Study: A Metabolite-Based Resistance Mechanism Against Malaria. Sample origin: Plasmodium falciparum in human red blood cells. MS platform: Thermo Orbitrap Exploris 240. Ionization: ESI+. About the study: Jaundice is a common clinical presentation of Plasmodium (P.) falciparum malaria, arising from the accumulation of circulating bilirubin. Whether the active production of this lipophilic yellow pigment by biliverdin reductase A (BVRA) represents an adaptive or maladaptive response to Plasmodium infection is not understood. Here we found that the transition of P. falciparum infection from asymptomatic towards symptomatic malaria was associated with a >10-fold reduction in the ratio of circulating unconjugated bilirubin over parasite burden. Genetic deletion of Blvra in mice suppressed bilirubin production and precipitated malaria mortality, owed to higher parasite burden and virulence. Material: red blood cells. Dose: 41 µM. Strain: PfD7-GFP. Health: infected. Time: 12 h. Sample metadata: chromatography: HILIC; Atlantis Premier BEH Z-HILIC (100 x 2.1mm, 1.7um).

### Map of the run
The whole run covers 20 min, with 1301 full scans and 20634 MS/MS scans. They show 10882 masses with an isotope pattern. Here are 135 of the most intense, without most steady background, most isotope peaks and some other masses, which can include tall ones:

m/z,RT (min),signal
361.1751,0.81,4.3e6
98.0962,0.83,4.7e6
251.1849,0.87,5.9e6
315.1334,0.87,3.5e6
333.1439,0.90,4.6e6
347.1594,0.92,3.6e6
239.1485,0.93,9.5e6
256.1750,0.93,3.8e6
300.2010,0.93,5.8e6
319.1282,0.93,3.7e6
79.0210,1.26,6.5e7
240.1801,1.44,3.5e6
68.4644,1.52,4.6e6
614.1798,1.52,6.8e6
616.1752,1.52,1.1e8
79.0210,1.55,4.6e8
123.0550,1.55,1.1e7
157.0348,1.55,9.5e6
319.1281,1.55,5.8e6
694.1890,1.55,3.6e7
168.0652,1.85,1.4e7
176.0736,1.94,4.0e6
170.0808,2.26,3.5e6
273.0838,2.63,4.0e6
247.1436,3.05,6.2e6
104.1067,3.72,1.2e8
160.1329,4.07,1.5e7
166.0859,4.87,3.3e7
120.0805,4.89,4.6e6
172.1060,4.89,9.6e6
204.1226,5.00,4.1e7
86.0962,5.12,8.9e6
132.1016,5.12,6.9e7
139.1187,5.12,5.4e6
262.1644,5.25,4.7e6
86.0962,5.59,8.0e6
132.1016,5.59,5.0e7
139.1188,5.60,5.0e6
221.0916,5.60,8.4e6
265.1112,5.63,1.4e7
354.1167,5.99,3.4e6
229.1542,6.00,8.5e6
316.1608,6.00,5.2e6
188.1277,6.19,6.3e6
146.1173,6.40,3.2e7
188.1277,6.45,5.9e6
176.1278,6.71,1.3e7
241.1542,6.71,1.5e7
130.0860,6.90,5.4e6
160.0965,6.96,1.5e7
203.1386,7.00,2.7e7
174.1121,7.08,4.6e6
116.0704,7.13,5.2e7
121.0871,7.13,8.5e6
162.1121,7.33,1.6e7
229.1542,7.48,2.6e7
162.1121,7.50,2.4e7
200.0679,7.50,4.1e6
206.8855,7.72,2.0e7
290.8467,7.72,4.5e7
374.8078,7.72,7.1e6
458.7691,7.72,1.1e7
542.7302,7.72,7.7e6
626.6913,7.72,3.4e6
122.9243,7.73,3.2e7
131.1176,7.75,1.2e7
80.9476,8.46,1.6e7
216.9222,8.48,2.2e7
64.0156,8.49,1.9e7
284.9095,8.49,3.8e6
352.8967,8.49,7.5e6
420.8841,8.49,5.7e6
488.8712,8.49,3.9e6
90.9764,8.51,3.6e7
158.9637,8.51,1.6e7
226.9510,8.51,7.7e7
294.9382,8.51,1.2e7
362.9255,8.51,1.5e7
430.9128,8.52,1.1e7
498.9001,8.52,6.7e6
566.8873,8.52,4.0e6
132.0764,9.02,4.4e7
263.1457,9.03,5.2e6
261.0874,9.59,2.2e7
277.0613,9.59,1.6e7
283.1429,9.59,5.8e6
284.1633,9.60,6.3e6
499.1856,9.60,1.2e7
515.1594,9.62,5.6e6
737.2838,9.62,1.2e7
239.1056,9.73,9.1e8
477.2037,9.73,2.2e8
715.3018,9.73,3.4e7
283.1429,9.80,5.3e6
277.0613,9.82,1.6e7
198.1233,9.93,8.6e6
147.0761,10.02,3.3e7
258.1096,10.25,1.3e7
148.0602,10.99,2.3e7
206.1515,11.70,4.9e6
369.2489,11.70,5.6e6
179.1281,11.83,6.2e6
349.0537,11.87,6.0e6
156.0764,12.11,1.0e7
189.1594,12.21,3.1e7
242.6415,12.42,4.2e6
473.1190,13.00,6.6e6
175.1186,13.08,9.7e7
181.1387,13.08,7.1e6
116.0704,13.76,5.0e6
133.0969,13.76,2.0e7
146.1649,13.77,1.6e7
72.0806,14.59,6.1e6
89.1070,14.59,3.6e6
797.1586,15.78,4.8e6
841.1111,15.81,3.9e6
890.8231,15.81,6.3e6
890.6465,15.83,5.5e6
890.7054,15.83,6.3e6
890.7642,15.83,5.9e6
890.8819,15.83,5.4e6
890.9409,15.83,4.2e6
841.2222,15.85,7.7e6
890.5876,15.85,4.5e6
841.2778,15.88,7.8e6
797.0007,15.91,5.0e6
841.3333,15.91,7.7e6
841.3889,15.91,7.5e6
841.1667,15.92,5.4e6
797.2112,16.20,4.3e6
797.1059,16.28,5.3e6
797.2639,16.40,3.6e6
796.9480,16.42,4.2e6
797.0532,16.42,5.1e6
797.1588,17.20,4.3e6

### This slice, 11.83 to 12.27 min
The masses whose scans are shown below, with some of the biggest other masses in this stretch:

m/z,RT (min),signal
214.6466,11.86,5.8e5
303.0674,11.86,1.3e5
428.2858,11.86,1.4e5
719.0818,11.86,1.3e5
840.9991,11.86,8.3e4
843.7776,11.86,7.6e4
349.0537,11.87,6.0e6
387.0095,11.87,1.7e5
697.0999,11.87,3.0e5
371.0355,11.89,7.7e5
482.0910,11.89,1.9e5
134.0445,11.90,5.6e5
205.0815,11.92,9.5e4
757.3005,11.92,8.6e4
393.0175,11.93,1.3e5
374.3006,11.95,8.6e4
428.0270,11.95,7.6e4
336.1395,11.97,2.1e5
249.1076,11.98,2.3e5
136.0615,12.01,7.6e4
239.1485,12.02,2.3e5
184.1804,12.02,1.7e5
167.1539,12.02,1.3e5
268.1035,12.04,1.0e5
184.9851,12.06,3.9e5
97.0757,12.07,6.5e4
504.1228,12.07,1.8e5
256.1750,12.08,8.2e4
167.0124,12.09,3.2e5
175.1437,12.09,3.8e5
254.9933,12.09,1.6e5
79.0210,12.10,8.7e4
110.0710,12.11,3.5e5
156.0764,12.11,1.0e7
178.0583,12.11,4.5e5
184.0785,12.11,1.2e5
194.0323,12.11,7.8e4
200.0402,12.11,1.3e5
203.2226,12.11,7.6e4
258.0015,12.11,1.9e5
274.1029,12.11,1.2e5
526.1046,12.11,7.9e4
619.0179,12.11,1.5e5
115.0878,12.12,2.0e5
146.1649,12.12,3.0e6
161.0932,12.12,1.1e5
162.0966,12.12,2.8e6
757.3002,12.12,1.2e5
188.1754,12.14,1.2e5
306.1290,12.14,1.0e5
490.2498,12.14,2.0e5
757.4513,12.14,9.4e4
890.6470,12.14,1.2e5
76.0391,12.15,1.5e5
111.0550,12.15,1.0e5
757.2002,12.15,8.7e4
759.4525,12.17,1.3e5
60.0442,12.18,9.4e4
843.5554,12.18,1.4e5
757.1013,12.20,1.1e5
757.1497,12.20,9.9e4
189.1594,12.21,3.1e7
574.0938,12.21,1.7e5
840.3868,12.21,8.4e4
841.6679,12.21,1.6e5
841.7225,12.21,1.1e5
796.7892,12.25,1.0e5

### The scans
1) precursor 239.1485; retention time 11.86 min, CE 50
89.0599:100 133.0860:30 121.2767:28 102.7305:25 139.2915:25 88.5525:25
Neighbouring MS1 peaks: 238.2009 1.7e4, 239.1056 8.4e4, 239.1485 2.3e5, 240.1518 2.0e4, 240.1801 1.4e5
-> Ion formula C10H23O6+; adduct and structure open. A better scan would help confirm this.
Peak formulas, by exact mass: 89.0599 C4H9O2+; 133.0860 C6H13O3+
Chance of each structure for C10H22O6 [M+H]+: pentaethylene glycol, OCCOCCOCCOCCOCCO (0.43); not listed (0.57)

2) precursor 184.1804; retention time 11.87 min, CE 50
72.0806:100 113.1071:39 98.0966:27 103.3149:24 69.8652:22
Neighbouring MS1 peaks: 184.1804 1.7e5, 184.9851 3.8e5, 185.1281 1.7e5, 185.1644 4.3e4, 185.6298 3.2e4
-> Likely formula C10H21N3 ([M+H]+, ion C10H22N3+).
Peak formulas, by exact mass: 72.0806 C4H10N+; 98.0966 C6H12N+ (C4H10N2 lost); 113.1071 C6H13N2+ (C4H9N lost)
Chance of each structure for C10H21N3 [M+H]+: N'-(3,4,5,6-tetrahydro-2H-azepin-7-yl)butane-1,4-diamine, NCCCCNC1=NCCCCC1 (0.18); not listed (0.82)

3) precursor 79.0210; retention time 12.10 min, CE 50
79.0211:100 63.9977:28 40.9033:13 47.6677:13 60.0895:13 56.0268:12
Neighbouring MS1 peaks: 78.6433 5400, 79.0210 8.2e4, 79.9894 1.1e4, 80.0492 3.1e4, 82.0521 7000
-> Ion formula probably C2H7OS+.

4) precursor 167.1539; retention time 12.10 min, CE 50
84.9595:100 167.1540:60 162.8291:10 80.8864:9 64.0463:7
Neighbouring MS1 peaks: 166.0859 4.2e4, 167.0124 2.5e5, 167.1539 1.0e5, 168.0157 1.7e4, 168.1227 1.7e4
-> Ion formula probably C10H19N2+. Much of the strong signal is not assigned to this ion. The spectrum may be mixed.

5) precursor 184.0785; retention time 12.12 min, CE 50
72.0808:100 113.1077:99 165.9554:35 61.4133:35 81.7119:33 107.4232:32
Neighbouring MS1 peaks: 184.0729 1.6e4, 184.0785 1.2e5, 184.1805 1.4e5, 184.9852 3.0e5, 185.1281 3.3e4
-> Ion formula probably C9H14NOS+. A better scan would help confirm this. Much of the strong signal is not assigned to this ion. The spectrum may be mixed.

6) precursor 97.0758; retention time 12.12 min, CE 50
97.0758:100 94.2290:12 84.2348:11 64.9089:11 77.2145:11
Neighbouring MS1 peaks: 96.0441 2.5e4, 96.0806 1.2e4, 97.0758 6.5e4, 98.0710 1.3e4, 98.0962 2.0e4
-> Ion formula C5H9N2+; adduct and structure open. A better scan would help confirm this.

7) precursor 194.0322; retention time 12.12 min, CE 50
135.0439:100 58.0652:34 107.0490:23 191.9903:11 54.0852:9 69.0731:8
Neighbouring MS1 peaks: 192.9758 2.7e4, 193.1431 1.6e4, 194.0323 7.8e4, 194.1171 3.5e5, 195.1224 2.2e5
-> Ion formula probably C6H9KN3O2+. Another ion of the same compound would help confirm this. The spectrum may be mixed.

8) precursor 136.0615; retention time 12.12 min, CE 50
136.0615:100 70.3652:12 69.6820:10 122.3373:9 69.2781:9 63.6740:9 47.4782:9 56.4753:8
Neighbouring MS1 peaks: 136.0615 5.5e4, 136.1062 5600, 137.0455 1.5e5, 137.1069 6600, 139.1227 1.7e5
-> Ion formula C5H6N5+; adduct and structure open. A better scan would help confirm this.

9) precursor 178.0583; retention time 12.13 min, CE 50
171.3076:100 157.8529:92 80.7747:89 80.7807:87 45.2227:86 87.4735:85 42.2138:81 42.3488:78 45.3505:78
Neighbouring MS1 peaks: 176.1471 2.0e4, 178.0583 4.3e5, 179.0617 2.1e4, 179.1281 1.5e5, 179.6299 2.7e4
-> Elutes with scan 7, and together they fit one molecule, C6H9N3O2, as [M+K]+ there and [M+Na]+ here. That would make the ion C6H9N3NaO2+.

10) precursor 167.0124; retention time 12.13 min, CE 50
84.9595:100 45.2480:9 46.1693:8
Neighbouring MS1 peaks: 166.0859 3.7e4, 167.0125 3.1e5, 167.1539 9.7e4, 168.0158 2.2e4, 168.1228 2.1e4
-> Likely calcium adduct ion: CaC5H7N2O2+. A better scan would help confirm this.

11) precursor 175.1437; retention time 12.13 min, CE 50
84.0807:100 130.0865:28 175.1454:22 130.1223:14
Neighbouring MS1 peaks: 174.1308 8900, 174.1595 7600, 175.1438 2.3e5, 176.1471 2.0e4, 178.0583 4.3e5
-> Likely formula C8H18N2O2 ([M+H]+, ion C8H19N2O2+).
Peak formulas, by exact mass: 84.0807 C5H10N+ (C3H9NO2 lost); 130.0865 C6H12NO2+ (C2H7N lost); 130.1223 C7H16NO+ (CH3NO lost); 175.1454 C8H19N2O2+ (precursor)
Chance of each structure for C8H18N2O2 [M+H]+: N6,N6-Dimethyllysine, CN(C)CCCCC(N)C(=O)O (0.38); 2-amino-6-(ethylamino)hexanoic acid, CCNCCCCC(N)C(=O)O (0.05); not listed (0.57)

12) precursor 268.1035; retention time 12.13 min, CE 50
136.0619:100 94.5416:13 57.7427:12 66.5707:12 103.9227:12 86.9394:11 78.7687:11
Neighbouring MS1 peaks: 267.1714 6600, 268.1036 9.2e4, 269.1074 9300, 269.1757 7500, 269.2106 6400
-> Ion formula C10H14N5O4+; adduct and structure open.
Peak formulas, by exact mass: 136.0619 C5H6N5+
Chance of each structure for C10H13N5O4 [M+H]+: 2-(hydroxymethyl)-5-(2-imino-1H-purin-9-yl)oxolane-3,4-diol, N=c1nc2c(c[nH]1)ncn2C1OC(CO)C(O)C1O (0.15); 2-(6-aminopurin-9-yl)oxane-3,4,5-triol, Nc1ncnc2c1ncn2C1OCC(O)C(O)C1O (0.04); Adenosine, Nc1ncnc2c1ncn2C1OC(CO)C(O)C1O (0.04); not listed (0.77)

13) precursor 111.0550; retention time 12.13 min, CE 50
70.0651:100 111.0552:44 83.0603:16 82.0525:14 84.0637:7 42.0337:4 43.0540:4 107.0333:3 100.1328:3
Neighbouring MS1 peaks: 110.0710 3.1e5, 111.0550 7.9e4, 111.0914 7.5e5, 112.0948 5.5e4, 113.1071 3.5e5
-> Likely formula C5H6N2O ([M+H]+, ion C5H7N2O+). The spectrum may be mixed.

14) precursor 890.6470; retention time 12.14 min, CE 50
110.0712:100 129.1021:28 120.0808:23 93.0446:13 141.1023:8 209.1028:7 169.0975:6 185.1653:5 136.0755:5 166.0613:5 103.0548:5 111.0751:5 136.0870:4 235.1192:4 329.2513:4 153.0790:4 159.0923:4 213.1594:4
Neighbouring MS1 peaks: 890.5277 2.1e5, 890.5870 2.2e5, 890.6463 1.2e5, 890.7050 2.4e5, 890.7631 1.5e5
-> Small ions: 169.0975 C8H13N2O2+, 141.1023 C7H13N2O+, 136.0755 C8H10NO+, 129.1021 C6H13N2O+, 120.0808 C8H10N+, 110.0712 C5H8N3+, 93.0446 C5H5N2+. Possible markers: 120.0808 (phenylalanine immonium), 110.0712 (histidine immonium). Formula: undetermined. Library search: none. The spectrum may be mixed.

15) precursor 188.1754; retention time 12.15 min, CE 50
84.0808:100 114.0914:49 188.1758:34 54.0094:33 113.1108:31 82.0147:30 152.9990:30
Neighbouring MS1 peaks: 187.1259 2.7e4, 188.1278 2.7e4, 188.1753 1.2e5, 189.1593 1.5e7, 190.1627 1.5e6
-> Likely formula C9H21N3O ([M+H]+, ion C9H22N3O+).
Peak formulas, by exact mass: 84.0808 C5H10N+; 114.0914 C6H12NO+ (C3H10N2 lost); 188.1758 C9H22N3O+ (precursor)
Chance of each structure for C9H21N3O [M+H]+: N8-Acetylspermidine, CC(=O)NCCCCNCCCN (0.34); not listed (0.66)

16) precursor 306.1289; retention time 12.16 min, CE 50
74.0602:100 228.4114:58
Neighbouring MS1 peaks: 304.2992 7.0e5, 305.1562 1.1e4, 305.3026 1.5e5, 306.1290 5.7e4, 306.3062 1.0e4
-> Likely formula C11H19N3O7 ([M+H]+, ion C11H20N3O7+). A better scan would help confirm this.
Peak formulas, by exact mass: 74.0602 C3H8NO+

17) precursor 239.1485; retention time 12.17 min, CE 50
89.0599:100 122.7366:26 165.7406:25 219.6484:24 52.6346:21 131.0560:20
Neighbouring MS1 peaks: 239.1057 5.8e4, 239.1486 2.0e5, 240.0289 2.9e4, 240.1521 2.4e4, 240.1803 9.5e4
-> Ion formula C10H23O6+; adduct and structure open. A better scan would help confirm this.

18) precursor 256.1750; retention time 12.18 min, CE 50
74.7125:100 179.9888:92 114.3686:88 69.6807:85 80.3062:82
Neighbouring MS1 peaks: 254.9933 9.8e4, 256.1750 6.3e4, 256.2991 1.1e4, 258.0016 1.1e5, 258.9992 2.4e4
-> Ion formula C10H26NO6+; adduct and structure open. Another ion of the same compound would help confirm this. Much of the strong signal is not assigned to this ion.

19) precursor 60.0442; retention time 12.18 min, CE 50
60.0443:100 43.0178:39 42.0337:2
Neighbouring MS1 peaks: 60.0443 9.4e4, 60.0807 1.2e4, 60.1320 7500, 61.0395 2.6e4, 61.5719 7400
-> Ion formula C2H6NO+; adduct and structure open.
Peak formulas, by exact mass: 42.0337 C2H4N+ (H2O lost); 43.0178 C2H3O+ (NH3 lost); 60.0443 C2H6NO+ (precursor)

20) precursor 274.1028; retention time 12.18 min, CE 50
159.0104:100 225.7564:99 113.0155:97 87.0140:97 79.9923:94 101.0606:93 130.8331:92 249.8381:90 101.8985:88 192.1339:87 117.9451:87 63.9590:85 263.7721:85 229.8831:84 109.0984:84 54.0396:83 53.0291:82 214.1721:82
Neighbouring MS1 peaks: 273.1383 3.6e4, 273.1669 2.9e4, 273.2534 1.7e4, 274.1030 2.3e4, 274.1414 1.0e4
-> Ion formula C10H16N3O6+; adduct and structure open. A better scan would help confirm this. Much of the strong signal is not assigned to this ion.

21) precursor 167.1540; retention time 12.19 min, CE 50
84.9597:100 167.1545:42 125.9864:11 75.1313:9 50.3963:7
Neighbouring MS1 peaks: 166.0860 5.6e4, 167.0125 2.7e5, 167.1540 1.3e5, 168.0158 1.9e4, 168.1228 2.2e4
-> Likely inorganic or metal-containing ion. A better scan would help confirm this. The spectrum may be mixed.

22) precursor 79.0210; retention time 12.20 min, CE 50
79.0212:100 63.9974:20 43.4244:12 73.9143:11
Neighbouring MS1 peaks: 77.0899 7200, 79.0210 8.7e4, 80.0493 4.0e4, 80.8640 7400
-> Ion formula C2H7OS+; adduct and structure open. A better scan would help confirm this.

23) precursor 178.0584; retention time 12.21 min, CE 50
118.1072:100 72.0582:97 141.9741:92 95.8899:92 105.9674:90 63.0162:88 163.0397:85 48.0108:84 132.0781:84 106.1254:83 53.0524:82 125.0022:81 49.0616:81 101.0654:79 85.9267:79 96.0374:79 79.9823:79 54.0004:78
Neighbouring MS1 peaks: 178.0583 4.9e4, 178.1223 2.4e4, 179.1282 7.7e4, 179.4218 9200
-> Comes out with scan 7, and together they fit one molecule, C6H9N3O2, as [M+K]+ there and [M+Na]+ here. So this ion is probably C6H9N3NaO2+.

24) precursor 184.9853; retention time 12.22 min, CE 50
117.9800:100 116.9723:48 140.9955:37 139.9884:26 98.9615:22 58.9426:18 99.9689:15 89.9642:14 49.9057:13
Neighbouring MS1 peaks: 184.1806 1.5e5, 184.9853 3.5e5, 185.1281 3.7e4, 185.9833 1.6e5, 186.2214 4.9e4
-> Likely inorganic or metal-containing ion.

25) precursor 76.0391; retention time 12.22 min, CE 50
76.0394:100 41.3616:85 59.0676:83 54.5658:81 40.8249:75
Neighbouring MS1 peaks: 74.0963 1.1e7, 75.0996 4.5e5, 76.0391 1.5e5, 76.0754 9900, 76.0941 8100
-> Ion formula probably C2H6NO2+. A better scan would help confirm this. Much of the strong signal is not assigned to this ion.

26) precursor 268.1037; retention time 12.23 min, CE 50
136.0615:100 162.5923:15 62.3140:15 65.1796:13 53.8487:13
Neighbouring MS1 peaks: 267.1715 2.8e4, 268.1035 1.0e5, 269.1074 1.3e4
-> [M+H]+ of C10H13N5O4; a weak lead is Adenosine, Nc1ncnc2c1ncn2C1OC(CO)C(O)C1O or something close to it. A better scan would help confirm this.
Peak formulas, by exact mass: 136.0615 C5H6N5+
Chance of each structure for C10H13N5O4 [M+H]+: Adenosine, Nc1ncnc2c1ncn2C1OC(CO)C(O)C1O (0.47); 2-(hydroxymethyl)-5-(2-imino-1H-purin-9-yl)oxolane-3,4-diol, N=c1nc2c(c[nH]1)ncn2C1OC(CO)C(O)C1O (0.05); 2-(6-aminopurin-9-yl)oxane-3,4,5-triol, Nc1ncnc2c1ncn2C1OCC(O)C(O)C1O (0.03); not listed (0.45)

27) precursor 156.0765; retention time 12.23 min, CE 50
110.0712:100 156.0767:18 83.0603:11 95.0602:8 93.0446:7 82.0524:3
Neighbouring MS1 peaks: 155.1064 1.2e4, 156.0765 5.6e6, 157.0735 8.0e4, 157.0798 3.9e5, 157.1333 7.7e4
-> Comes out with scan 7, and together they fit one molecule, C6H9N3O2, as [M+K]+ there and [M+H]+ here. C6H9N3O2, seen as [M+H]+. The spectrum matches histidine, NC(Cc1cnc[nH]1)C(=O)O (MSI level 2). No standard was run, so an isomer is possible.
Peak formulas, by exact mass: 83.0603 C4H7N2+ (C2H3NO2 lost); 93.0446 C5H5N2+ (CH5NO2 lost); 95.0602 C5H7N2+ (CH3NO2 lost); 110.0712 C5H8N3+ histidine immonium; 156.0767 C6H10N3O2+ (precursor)

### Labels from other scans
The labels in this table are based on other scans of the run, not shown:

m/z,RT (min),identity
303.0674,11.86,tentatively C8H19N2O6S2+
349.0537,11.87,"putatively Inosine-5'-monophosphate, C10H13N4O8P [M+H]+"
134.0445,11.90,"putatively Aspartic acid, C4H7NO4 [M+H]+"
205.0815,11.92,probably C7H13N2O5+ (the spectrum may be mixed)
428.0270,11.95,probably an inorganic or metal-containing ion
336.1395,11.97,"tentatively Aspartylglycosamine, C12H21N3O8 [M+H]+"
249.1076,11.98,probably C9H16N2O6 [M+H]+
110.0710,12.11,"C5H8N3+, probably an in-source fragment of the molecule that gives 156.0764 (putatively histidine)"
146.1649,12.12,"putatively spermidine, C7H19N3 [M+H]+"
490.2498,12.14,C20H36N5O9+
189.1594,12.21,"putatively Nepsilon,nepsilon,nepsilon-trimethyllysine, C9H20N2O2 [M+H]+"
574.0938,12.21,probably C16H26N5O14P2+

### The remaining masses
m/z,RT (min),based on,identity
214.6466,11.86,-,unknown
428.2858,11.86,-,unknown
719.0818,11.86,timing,probably [2M+Na]+ of the molecule that gives 349.0537 (putatively Inosine-5'-monophosphate)
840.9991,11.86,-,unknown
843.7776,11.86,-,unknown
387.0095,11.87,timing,probably [M+K]+ of the molecule that gives 349.0537 (putatively Inosine-5'-monophosphate)
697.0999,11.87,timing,probably [2M+H]+ of the molecule that gives 349.0537 (putatively Inosine-5'-monophosphate)
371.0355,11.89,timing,probably [M+Na]+ of the molecule that gives 349.0537 (putatively Inosine-5'-monophosphate)
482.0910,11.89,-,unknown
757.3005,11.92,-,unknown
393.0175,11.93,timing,probably [M+2Na-H]+ of the molecule that gives 349.0537 (putatively Inosine-5'-monophosphate)
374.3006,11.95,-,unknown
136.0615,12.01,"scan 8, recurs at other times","probably C5H6N5+ (perhaps background, or a peak's tail)"
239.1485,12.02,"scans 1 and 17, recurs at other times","probably C10H23O6+ (perhaps background, or a peak's tail)"
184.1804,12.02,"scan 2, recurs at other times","probably C10H21N3 [M+H]+ (perhaps background, or a peak's tail)"
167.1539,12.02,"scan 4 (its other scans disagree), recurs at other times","tentatively C10H19N2+ (the spectrum may be mixed) (perhaps background, or a peak's tail)"
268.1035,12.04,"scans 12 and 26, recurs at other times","tentatively Adenosine or an isomer, C10H13N5O4 [M+H]+ (perhaps background, or a peak's tail)"
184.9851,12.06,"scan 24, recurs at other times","probably an inorganic or metal-containing ion (perhaps background, or a peak's tail)"
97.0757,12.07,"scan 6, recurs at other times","probably C5H9N2+ (perhaps background, or a peak's tail)"
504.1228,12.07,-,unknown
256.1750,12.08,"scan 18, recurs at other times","probably C10H26NO6+ (the spectrum may be mixed) (perhaps background, or a peak's tail)"
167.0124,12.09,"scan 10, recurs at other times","probably a calcium adduct ion (perhaps background, or a peak's tail)"
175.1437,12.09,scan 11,probably C8H18N2O2 [M+H]+
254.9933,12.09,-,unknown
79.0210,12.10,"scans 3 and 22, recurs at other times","tentatively C2H7OS+ (perhaps background, or a peak's tail)"
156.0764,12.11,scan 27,"putatively histidine, C6H9N3O2 [M+H]+"
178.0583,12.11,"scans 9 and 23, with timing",probably [M+Na]+ of the molecule that gives 156.0764 (putatively histidine)
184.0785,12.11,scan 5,tentatively C9H14NOS+ (the spectrum may be mixed)
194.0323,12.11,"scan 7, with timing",probably [M+K]+ of the molecule that gives 156.0764 (putatively histidine)
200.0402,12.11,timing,probably [M+2Na-H]+ of the molecule that gives 156.0764 (putatively histidine)
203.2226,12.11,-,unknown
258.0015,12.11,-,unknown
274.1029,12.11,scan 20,probably C10H16N3O6+ (the spectrum may be mixed)
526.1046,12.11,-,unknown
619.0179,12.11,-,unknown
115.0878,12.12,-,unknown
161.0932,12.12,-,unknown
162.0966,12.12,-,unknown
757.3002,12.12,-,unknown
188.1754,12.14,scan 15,probably C9H21N3O [M+H]+
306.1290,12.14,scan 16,probably C11H19N3O7 [M+H]+
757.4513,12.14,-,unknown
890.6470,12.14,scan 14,unknown
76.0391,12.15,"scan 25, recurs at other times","tentatively C2H6NO2+ (the spectrum may be mixed) (perhaps background, or a peak's tail)"
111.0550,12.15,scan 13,probably C5H6N2O [M+H]+ (the spectrum may be mixed)
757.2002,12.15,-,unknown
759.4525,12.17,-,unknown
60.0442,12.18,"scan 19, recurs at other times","C2H6NO+ (perhaps background, or a peak's tail)"
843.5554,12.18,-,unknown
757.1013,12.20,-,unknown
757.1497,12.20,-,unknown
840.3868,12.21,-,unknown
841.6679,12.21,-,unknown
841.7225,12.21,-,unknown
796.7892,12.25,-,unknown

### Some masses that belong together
- At 11.87 min, 6 masses probably come from one molecule, putatively Inosine-5'-monophosphate (C10H13N4O8P): 349.0537 [M+H]+, 371.0355 [M+Na]+, 387.0095 [M+K]+, 393.0175 [M+2Na-H]+, 697.0999 [2M+H]+ and 719.0818 [2M+Na]+.
- At 12.11 min, 5 masses probably come from one molecule, putatively histidine (C6H9N3O2): 156.0764 [M+H]+, 178.0583 [M+Na]+, 194.0323 [M+K]+, 200.0402 [M+2Na-H]+ and 110.0710 fragment.